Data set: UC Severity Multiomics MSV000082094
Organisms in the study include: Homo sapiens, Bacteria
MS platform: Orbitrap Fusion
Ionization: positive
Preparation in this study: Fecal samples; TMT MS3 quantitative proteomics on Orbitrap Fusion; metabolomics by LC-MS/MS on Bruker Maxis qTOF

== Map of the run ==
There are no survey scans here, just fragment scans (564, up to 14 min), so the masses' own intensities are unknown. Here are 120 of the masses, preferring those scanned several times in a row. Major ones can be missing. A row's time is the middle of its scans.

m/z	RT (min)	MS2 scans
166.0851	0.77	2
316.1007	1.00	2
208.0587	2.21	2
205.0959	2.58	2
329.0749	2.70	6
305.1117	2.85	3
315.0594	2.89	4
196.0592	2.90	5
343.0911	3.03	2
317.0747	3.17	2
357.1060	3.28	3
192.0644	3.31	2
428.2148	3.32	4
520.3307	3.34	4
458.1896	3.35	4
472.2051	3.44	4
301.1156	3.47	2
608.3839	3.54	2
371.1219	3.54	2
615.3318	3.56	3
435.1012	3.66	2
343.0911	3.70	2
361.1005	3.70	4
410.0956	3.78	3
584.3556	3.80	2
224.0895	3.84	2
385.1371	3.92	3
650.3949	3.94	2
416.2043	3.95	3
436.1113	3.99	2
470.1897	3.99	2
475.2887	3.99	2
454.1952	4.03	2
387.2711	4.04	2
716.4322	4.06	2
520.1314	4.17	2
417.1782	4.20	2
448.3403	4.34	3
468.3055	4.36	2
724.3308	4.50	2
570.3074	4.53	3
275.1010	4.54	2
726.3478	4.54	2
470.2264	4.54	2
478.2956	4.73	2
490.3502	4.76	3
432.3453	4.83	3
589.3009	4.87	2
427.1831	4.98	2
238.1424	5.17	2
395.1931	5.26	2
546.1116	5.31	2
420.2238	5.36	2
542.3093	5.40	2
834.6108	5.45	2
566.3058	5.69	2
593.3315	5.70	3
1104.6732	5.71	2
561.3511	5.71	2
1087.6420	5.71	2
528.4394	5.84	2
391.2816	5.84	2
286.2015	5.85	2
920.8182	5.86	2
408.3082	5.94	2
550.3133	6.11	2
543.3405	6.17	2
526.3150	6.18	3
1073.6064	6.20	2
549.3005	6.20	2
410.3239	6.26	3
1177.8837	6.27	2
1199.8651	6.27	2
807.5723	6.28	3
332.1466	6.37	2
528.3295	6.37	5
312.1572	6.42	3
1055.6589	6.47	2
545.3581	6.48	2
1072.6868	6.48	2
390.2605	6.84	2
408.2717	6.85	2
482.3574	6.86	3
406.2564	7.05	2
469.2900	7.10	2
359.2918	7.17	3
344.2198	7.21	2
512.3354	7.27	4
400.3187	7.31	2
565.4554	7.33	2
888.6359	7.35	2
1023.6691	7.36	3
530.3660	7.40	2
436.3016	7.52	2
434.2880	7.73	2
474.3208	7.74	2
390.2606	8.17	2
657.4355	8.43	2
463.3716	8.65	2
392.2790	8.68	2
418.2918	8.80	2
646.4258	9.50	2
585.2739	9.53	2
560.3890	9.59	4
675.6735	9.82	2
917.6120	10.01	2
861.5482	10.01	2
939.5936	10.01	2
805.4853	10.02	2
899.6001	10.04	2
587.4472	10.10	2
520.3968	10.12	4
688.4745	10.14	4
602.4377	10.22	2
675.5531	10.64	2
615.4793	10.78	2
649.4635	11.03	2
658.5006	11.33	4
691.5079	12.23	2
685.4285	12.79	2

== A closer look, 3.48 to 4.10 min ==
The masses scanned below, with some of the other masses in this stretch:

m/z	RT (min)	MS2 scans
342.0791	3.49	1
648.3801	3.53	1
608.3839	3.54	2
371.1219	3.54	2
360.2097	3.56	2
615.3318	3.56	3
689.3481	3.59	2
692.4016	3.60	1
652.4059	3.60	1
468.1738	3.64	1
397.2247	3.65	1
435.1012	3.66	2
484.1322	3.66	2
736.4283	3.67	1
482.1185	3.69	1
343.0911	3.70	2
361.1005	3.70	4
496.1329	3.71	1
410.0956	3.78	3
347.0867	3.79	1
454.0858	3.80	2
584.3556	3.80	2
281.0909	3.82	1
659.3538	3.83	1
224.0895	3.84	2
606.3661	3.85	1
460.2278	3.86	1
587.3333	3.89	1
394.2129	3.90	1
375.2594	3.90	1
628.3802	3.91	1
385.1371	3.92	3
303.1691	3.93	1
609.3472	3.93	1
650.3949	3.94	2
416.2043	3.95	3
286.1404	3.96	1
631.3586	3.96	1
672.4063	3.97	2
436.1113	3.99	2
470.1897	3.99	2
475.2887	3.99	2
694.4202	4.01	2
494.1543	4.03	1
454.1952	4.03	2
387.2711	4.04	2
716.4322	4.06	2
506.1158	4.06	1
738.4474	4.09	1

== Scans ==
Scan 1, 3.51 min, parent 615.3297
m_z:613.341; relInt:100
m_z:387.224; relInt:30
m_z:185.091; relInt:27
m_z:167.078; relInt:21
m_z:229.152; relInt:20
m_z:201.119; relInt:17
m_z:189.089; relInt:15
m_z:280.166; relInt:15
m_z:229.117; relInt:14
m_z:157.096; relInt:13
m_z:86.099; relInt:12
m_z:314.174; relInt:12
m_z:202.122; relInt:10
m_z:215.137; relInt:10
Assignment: Ion C27H47N6O10+, likely [M+H]+ of C27H46N6O10; structure open. Class: Polypeptides. This scan alone may not settle the call.
Peak formulas, by exact mass:
- 157.096 = C7H13N2O2+
- 185.091 = C8H13N2O3+
- 202.122 = C13H16NO+
- 215.137 = C10H19N2O3+
- 314.174 = C19H24NO3+

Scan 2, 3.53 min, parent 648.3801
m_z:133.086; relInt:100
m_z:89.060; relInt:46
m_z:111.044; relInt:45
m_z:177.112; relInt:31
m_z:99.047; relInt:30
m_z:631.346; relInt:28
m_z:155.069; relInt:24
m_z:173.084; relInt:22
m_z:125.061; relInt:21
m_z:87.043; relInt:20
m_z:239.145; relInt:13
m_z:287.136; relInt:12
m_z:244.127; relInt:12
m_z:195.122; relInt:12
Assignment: Composition C28H58NO15+; not identified further.
Peak formulas, by exact mass:
- 87.043 = C4H7O2+
- 89.060 = C4H9O2+
- 111.044 = C6H7O2+
- 133.086 = C6H13O3+
- 155.069 = C8H11O3+
- 177.112 = C8H17O4+
- 195.122 = C8H19O5+
- 631.346 = C28H55O15+ (NH3 lost)

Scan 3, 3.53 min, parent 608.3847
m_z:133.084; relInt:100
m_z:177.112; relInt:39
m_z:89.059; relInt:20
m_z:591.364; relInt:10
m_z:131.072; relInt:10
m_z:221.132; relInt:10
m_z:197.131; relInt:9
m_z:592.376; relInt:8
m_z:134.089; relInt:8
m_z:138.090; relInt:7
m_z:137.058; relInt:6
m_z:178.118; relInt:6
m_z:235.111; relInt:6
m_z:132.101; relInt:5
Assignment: [M+NH4]+ of C26H54O14, probably HO-PEG13-OH, OCCOCCOCCOCCOCCOCCOCCOCCOCCOCCOCCOCCOCCO. Class: Organooxygen compounds.
Peak formulas, by exact mass:
- 89.059 = C4H9O2+ from *CCOCCO
- 133.084 = C6H13O3+ from *CCOCCOCCO
- 137.058 = C8H9O2+
- 177.112 = C8H17O4+ from *CCOCCOCCOCCO
- 197.131 = C15H17+
- 221.132 = C17H17+
- 235.111 = C17H15O+
Ranked candidates for C26H54O14 [M+NH4]+:
- HO-PEG13-OH, OCCOCCOCCOCCOCCOCCOCCOCCOCCOCCOCCOCCOCCO (88%)
- none of these (12%)

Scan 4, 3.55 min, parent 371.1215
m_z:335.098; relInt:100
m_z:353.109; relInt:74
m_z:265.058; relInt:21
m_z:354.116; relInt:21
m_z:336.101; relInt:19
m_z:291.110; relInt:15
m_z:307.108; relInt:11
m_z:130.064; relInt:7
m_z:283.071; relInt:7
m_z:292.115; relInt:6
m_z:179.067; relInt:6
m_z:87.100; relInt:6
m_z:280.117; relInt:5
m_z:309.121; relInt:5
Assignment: Composition C19H19N2O6+; not identified further.
Peak formulas, by exact mass:
- 130.064 = C9H8N+
- 265.058 = C15H9N2O3+
- 283.071 = C15H11N2O4+ (C4H8O2 lost)
- 307.108 = C18H15N2O3+ (CH2O2 + H2O lost)
- 309.121 = C18H17N2O3+ (CH2O3 lost)
- 335.098 = C19H15N2O4+ (2 H2O lost)
- 353.109 = C19H17N2O5+ (H2O lost)

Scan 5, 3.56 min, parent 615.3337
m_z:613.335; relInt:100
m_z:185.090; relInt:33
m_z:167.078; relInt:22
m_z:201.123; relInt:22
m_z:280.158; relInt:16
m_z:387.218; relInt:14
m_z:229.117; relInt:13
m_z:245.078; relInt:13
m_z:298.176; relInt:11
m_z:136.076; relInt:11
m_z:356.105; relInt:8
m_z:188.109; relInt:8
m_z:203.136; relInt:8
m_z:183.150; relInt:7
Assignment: Ion C27H47N6O10+, likely [M+H]+ of C27H46N6O10; structure open. Class: Polypeptides. This scan alone may not settle the call.
Peak formulas, by exact mass:
- 136.076 = C8H10NO+
- 183.150 = C10H19N2O+
- 201.123 = C9H17N2O3+
- 280.158 = C9H22N5O5+
- 298.176 = C14H24N3O4+

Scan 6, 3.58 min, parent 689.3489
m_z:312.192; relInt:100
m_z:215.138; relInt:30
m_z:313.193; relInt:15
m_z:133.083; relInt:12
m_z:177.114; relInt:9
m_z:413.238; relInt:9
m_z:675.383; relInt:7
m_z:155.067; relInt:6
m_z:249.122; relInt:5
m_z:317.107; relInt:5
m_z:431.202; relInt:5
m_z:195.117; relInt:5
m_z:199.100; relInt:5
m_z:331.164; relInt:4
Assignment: Ion C33H49N6O10+, likely [M+H]+ of C33H48N6O10; structure open. This scan alone may not settle the call.
Peak formulas, by exact mass:
- 177.114 = C9H13N4+
- 195.117 = C15H15+
- 215.138 = C10H19N2O3+
- 249.122 = C13H17N2O3+
Ranked candidates for C33H48N6O10 [M+H]+:
- CC(C)C(NC(=O)C1CCCN1C(=O)C1CCCN1C(=O)C(NC(=O)C(Cc1ccccc1)NC(=O)C(N)CCC(=O)O)C(C)O)C(=O)O (in silico) (17%)
- none of these (83%)

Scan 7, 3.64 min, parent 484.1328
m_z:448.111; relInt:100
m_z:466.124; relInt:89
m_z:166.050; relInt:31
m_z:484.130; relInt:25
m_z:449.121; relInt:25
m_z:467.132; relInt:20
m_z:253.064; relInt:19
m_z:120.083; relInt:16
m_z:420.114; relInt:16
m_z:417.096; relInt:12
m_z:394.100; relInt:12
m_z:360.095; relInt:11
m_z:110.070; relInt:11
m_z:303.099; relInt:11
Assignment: Neutral losses: H2O to 466.124, 2 H2O to 448.111. Candidate ion formulas, none certain: C23H22N3O9+, score 0.25; C20H26N3O9S+, score 0.11.

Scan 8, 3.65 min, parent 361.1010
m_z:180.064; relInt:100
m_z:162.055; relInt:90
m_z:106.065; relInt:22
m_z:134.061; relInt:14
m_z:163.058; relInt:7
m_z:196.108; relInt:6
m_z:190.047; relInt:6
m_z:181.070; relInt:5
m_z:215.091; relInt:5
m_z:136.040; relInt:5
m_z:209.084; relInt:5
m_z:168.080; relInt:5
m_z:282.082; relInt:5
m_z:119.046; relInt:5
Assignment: Ion C17H17N2O7+, likely [M+H]+ of C17H16N2O7; structure open.
Peak formulas, by exact mass:
- 106.065 = C7H8N+
- 119.046 = C3H7N2O3+
- 134.061 = C8H8NO+
- 136.040 = C7H6NO2+
- 162.055 = C9H8NO2+
- 168.080 = C12H10N+
- 180.064 = C9H10NO3+

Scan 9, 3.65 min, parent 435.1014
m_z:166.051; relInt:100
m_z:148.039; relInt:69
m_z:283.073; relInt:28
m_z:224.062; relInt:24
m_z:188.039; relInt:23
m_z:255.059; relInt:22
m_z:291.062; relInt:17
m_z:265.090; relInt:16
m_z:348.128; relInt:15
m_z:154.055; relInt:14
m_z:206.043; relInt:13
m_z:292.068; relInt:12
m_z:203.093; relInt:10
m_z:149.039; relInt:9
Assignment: Best ion formula, uncertain: C19H19N2O10+. This scan alone may not settle the call.
Peak formulas, by exact mass:
- 148.039 = C8H6NO2+
- 166.051 = C8H8NO3+
- 188.039 = C3H10NO8+
- 206.043 = C10H8NO4+
- 255.059 = C10H11N2O6+

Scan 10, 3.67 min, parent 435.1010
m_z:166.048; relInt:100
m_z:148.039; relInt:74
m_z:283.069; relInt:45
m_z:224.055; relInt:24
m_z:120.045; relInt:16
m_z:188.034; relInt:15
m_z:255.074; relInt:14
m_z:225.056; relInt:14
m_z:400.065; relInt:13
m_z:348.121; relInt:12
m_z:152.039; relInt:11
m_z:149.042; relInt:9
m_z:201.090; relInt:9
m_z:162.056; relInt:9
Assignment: Best ion formula, uncertain: C19H19N2O10+.
Peak formulas, by exact mass:
- 120.045 = C7H6NO+
- 148.039 = C8H6NO2+
- 162.056 = C9H8NO2+
- 166.048 = C8H8NO3+
- 188.034 = C10H6NO3+
- 201.090 = C13H13O2+
- 224.055 = C10H10NO5+
- 255.074 = C14H11N2O3+
- 283.069 = C15H11N2O4+
- 400.065 = C19H14NO9+ (H2O + NH3 lost)

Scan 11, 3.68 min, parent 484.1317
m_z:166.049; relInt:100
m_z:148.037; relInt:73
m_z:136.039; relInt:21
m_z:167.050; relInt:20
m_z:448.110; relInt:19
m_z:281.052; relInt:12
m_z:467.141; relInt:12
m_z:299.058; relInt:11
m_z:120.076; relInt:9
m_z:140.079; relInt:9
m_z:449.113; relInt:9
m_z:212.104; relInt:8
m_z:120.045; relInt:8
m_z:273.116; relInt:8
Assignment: Neutral losses: 2 H2O to 448.110, C8H13NO5 to 281.052.

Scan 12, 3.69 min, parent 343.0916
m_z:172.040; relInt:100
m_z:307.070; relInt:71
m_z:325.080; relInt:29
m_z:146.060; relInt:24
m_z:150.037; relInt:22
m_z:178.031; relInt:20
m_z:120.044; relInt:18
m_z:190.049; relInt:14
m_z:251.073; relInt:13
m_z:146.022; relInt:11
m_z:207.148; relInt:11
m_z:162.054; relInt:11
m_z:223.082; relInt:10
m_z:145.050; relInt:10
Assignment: Ion C17H15N2O6+, likely [M+H]+ of C17H14N2O6; structure open. This scan alone may not settle the call.
Peak formulas, by exact mass:
- 120.044 = C7H6NO+
- 145.050 = C6H9O4+
- 146.060 = C9H8NO+
- 162.054 = C9H8NO2+
- 172.040 = C10H6NO2+
- 190.049 = C10H8NO3+
- 307.070 = C17H11N2O4+ (2 H2O lost)
- 325.080 = C17H13N2O5+ (H2O lost)

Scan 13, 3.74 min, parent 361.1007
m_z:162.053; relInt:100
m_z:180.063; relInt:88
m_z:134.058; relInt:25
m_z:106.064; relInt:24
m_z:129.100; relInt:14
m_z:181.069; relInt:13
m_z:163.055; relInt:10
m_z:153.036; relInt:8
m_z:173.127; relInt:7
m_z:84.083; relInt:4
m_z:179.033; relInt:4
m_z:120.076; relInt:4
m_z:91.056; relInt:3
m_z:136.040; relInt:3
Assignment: Ion C17H17N2O7+, likely [M+H]+ of C17H16N2O7; structure open.
Peak formulas, by exact mass:
- 106.064 = C7H8N+
- 134.058 = C8H8NO+
- 162.053 = C9H8NO2+
- 180.063 = C9H10NO3+

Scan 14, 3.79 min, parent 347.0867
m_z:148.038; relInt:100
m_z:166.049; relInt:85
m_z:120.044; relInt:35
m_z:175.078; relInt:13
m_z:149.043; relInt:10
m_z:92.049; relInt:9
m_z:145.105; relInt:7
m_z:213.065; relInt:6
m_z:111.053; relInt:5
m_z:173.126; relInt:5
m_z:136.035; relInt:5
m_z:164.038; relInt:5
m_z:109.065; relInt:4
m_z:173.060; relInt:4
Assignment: Ion C16H15N2O7+, likely [M+H]+ of C16H14N2O7; structure open.
Peak formulas, by exact mass:
- 92.049 = C6H6N+
- 109.065 = C7H9O+
- 120.044 = C7H6NO+
- 148.038 = C8H6NO2+
- 166.049 = C8H8NO3+
- 173.060 = C11H9O2+
- 213.065 = C12H9N2O2+

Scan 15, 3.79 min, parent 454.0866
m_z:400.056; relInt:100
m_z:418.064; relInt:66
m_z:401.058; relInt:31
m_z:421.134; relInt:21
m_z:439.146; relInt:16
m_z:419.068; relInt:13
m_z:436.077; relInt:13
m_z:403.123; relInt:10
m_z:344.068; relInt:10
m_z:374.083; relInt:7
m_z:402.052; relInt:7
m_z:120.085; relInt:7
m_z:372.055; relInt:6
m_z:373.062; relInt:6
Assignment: Neutral losses: H2O to 436.077, 2 H2O to 418.064, 3 H2O to 400.056.

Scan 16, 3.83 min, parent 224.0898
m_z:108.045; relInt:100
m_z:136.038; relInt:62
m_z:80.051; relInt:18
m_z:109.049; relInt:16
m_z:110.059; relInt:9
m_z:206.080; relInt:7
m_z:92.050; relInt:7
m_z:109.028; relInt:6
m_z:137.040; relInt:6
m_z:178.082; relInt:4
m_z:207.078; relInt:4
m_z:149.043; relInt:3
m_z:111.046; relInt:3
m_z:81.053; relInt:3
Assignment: Ion C11H14NO4+, likely [M+H]+ of C11H13NO4; structure open.
Peak formulas, by exact mass:
- 92.050 = C6H6N+
- 108.045 = C6H6NO+
- 109.028 = C6H5O2+
- 110.059 = C6H8NO+
- 136.038 = C7H6NO2+ (C4H8O2 lost)
- 206.080 = C11H12NO3+ (H2O lost)
Ranked candidates for C11H13NO4 [M+H]+:
- 5-(butanoylamino)-2-hydroxybenzoic acid, CCCC(=O)Nc1ccc(O)c(C(=O)O)c1 (48%)
- 2-hydroxy-5-(2-methylpropanoylamino)benzoic acid, CC(C)C(=O)Nc1ccc(O)c(C(=O)O)c1 (6%)
- none of these (46%)

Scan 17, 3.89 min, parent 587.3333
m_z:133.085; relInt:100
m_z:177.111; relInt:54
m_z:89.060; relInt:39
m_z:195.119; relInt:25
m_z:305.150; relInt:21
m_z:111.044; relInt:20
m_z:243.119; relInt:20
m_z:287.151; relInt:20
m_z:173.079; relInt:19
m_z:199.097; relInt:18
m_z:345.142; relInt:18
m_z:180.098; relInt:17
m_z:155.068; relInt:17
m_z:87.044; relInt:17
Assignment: Low-mass fragments fit 89.060 C4H9O2+, 87.044 C4H7O2+. Often a marker: 89.060 (polyethylene glycol unit); isomers are possible.

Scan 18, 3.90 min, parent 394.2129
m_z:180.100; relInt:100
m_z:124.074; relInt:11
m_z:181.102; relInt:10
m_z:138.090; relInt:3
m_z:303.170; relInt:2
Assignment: Candidate ion formulas, none certain: C21H33NO4P+, score 0.10.

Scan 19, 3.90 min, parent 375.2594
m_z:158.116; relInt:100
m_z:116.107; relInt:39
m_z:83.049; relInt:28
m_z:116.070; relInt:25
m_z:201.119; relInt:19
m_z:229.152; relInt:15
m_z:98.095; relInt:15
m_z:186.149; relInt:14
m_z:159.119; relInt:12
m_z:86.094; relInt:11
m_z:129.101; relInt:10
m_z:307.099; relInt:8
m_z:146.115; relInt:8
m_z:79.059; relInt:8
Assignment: Low-mass fragments fit 116.070 C5H10NO2+, 98.095 C6H12N+.

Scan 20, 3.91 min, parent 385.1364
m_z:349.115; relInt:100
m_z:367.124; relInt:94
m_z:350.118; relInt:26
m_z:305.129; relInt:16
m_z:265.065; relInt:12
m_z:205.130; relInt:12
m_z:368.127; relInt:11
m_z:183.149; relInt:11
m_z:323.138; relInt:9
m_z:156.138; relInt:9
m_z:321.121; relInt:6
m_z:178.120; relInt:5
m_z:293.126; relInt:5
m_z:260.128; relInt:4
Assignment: Neutral losses: H2O to 367.124, 2 H2O to 349.115.

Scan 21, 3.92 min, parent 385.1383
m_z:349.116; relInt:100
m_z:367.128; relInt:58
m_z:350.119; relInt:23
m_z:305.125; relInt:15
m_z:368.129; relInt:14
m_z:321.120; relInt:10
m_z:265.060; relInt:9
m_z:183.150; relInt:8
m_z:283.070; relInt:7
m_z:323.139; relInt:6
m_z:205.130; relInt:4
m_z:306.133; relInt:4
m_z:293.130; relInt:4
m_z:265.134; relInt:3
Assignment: Neutral losses: H2O to 367.128, 2 H2O to 349.116.

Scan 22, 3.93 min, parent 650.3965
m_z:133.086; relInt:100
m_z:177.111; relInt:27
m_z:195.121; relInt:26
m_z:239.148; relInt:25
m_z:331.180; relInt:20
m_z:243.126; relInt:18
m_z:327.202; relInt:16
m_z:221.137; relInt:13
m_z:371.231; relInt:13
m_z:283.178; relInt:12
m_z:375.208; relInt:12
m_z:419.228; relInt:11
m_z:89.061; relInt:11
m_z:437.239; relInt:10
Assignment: Best ion formula, uncertain: C28H60NO15+. This scan alone may not settle the call.
Peak formulas, by exact mass:
- 133.086 = C6H13O3+
- 177.111 = C8H17O4+
- 195.121 = C8H19O5+
- 221.137 = C10H21O5+
- 239.148 = C10H23O6+
- 327.202 = C14H31O8+

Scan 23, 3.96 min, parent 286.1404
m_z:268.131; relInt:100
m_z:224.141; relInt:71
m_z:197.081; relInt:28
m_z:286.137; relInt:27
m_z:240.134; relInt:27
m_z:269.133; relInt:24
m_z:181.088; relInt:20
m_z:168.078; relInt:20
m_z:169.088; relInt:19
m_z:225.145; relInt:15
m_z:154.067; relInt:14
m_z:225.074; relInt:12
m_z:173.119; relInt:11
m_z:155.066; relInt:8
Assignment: Ion C17H20NO3+, likely [M+H]+ of C17H19NO3; structure open.
Peak formulas, by exact mass:
- 224.141 = C16H18N+ (CH2O3 lost)
- 268.131 = C17H18NO2+ (H2O lost)
Ranked candidates for C17H19NO3 [M+H]+:
- 1-(4-butylphenyl)-6-methyl-4-oxopyridine-3-carboxylic acid, CCCCc1ccc(-n2cc(C(=O)O)c(=O)cc2C)cc1 (20%)
- none of these (80%)

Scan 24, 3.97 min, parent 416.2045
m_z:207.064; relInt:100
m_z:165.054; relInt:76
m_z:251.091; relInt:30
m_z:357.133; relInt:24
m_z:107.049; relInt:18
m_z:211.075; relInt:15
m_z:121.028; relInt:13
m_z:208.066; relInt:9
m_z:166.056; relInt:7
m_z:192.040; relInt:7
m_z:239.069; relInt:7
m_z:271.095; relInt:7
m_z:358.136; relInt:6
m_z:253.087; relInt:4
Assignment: Best ion formula, uncertain: C23H30NO6+.
Peak formulas, by exact mass:
- 107.049 = C7H7O+
- 121.028 = C7H5O2+
- 165.054 = C9H9O3+
- 207.064 = C11H11O4+
- 211.075 = C14H11O2+
- 239.069 = C15H11O3+
- 251.091 = C13H15O5+
- 253.087 = C16H13O3+
- 271.095 = C16H15O4+
- 357.133 = C20H21O6+ (C3H9N lost)

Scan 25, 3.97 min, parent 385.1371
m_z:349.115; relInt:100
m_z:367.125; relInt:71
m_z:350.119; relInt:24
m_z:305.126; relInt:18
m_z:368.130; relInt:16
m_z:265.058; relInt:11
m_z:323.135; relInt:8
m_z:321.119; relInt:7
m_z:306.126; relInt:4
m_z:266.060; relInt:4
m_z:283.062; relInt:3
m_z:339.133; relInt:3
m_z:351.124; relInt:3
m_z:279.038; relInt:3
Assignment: Neutral losses: H2O to 367.125, 2 H2O to 349.115. Candidate ion formulas, none certain: C18H20F3N2O4+, score 0.34.

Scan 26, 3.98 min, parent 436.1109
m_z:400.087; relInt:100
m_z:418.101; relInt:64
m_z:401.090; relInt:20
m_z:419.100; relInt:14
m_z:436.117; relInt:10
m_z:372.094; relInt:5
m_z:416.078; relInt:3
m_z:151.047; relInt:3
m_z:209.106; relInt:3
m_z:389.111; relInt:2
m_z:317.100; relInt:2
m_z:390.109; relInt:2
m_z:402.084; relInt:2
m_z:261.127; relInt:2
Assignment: Level 4: C15H14FN9O6 | [M+H]+.
Peak formulas, by exact mass:
- 372.094 = C14H11FN9O3+ (CH2O2 + H2O lost)
- 400.087 = C15H11FN9O4+ (2 H2O lost)
- 418.101 = C15H13FN9O5+ (H2O lost)

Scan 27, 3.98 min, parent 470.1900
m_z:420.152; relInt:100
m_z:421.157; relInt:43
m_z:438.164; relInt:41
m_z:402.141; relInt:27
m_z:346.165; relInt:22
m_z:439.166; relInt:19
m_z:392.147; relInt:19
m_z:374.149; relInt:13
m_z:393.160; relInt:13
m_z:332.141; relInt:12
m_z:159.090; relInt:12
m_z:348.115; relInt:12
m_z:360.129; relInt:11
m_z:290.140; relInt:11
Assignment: Neutral losses: CH4O to 438.164, C6H6 to 392.147.

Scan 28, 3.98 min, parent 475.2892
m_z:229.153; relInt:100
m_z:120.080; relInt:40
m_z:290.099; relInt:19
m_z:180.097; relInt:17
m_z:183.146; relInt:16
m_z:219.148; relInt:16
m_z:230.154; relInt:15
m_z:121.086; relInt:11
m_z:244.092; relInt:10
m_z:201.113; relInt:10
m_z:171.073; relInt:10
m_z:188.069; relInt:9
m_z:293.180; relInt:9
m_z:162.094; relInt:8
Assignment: Best ion formula, uncertain: C25H39N4O5+.
Peak formulas, by exact mass:
- 120.080 = C8H10N+
- 180.097 = C5H14N3O4+
- 188.069 = C11H10NO2+
- 201.113 = C11H13N4+
- 219.148 = C13H19N2O+
- 229.153 = C11H21N2O3+
- 230.154 = C15H20NO+
- 244.092 = C9H14N3O5+
- 290.099 = C15H16NO5+
- 293.180 = C11H25N4O5+

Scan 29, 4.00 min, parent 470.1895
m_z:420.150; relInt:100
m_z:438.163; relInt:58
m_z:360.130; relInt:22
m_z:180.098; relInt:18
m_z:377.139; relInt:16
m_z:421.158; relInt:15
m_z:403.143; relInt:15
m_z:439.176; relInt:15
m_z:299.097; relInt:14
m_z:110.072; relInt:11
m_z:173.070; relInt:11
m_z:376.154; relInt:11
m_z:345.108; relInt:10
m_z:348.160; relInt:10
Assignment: Neutral losses: CH4O to 438.163. Candidate ion formulas, none certain: C24H28N3O7+, score 0.60. The first would be C24H27N3O7 as [M+H]+. Assuming C24H28N3O7+: fragments: 438.163 C23H24N3O6+, 420.150 C23H22N3O5+, 377.139 C23H21O5+, 376.154 C23H22NO4+, 348.160 C22H22NO3+, 180.098 C5H14N3O4+, 173.070 C10H9N2O+, 110.072 C5H8N3+.

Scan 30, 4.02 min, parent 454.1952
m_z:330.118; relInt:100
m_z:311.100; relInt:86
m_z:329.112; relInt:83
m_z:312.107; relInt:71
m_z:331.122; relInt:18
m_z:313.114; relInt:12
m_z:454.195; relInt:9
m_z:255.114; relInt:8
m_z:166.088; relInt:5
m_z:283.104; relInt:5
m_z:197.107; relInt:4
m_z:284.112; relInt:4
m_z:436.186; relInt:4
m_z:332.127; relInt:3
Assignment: Unknown.

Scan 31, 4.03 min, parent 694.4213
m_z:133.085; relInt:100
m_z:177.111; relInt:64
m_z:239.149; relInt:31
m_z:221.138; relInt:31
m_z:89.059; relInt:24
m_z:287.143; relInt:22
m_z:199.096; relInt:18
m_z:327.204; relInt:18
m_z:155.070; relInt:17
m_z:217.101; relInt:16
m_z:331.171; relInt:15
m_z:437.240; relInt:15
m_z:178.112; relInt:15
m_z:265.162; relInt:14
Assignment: Low-mass fragments fit 89.059 C4H9O2+. Often a marker: 89.059 (polyethylene glycol unit); isomers are possible. Candidate ion formulas, none certain: C34H65NO11P+, score 0.13.

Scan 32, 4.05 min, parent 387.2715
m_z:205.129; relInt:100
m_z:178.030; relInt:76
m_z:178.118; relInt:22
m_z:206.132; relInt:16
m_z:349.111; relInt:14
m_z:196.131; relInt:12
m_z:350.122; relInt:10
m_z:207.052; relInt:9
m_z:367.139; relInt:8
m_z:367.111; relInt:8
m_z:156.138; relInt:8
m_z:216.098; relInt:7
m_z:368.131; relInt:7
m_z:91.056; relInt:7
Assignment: Composition C20H36N4NaO2+; not identified further. This scan alone may not settle the call.
Peak formulas, by exact mass:
- 156.138 = C9H18NO+
- 205.129 = C10H18N2NaO+
- 216.098 = C11H15NNaO2+

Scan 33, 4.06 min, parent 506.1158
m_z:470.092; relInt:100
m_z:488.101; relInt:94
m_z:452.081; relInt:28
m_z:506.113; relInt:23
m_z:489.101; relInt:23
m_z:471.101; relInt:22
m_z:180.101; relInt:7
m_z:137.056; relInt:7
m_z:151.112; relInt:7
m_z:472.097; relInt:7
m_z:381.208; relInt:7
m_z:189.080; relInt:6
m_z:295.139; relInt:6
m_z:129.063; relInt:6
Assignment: Low-mass fragments fit 151.112 C10H15O+.

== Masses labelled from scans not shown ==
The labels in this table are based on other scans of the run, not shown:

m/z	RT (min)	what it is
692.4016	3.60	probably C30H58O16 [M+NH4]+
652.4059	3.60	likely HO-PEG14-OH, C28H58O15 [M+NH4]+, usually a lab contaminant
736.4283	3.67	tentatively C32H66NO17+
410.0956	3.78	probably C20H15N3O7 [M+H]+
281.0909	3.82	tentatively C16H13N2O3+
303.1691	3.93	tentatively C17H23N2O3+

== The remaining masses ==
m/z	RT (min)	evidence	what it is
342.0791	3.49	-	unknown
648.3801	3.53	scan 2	C28H58NO15+
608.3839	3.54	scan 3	likely HO-PEG13-OH, C26H54O14 [M+NH4]+, usually a lab contaminant
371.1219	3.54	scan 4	C19H19N2O6+
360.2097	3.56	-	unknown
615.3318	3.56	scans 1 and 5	probably C27H46N6O10 [M+H]+
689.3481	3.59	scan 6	probably C33H48N6O10 [M+H]+
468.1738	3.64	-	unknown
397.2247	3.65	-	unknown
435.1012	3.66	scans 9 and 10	tentatively C19H19N2O10+
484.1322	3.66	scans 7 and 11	unknown
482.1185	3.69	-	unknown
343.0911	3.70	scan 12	probably C17H14N2O6 [M+H]+
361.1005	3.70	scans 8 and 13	probably C17H16N2O7 [M+H]+
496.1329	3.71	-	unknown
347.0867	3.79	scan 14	probably C16H14N2O7 [M+H]+
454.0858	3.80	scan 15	unknown
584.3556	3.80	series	likely a PEG-type polymer or detergent, one of a series with steps of C2H4O
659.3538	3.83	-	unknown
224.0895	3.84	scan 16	probably C11H13NO4 [M+H]+
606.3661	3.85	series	likely a PEG-type polymer or detergent, one of a series with steps of C2H4O
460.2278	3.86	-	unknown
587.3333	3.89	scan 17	unknown
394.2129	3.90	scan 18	unknown
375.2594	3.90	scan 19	unknown
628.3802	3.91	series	likely a PEG-type polymer or detergent, one of a series with steps of C2H4O
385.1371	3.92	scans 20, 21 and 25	unknown
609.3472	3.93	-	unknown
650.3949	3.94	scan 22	tentatively C28H60NO15+, in a PEG-type series, so probably a contaminant
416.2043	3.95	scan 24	tentatively C23H30NO6+
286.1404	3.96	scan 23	probably C17H19NO3 [M+H]+
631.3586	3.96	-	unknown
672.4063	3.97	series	likely a PEG-type polymer or detergent, one of a series with steps of C2H4O
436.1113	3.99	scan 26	probably C15H14FN9O6 [M+H]+
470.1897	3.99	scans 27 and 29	unknown
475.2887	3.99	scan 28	tentatively C25H39N4O5+
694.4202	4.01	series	likely a PEG-type polymer or detergent, one of a series with steps of C2H4O
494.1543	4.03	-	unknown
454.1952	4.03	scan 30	unknown
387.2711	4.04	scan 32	probably C20H36N4NaO2+
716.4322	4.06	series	likely a PEG-type polymer or detergent, one of a series with steps of C2H4O
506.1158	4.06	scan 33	unknown
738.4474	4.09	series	likely a PEG-type polymer or detergent, one of a series with steps of C2H4O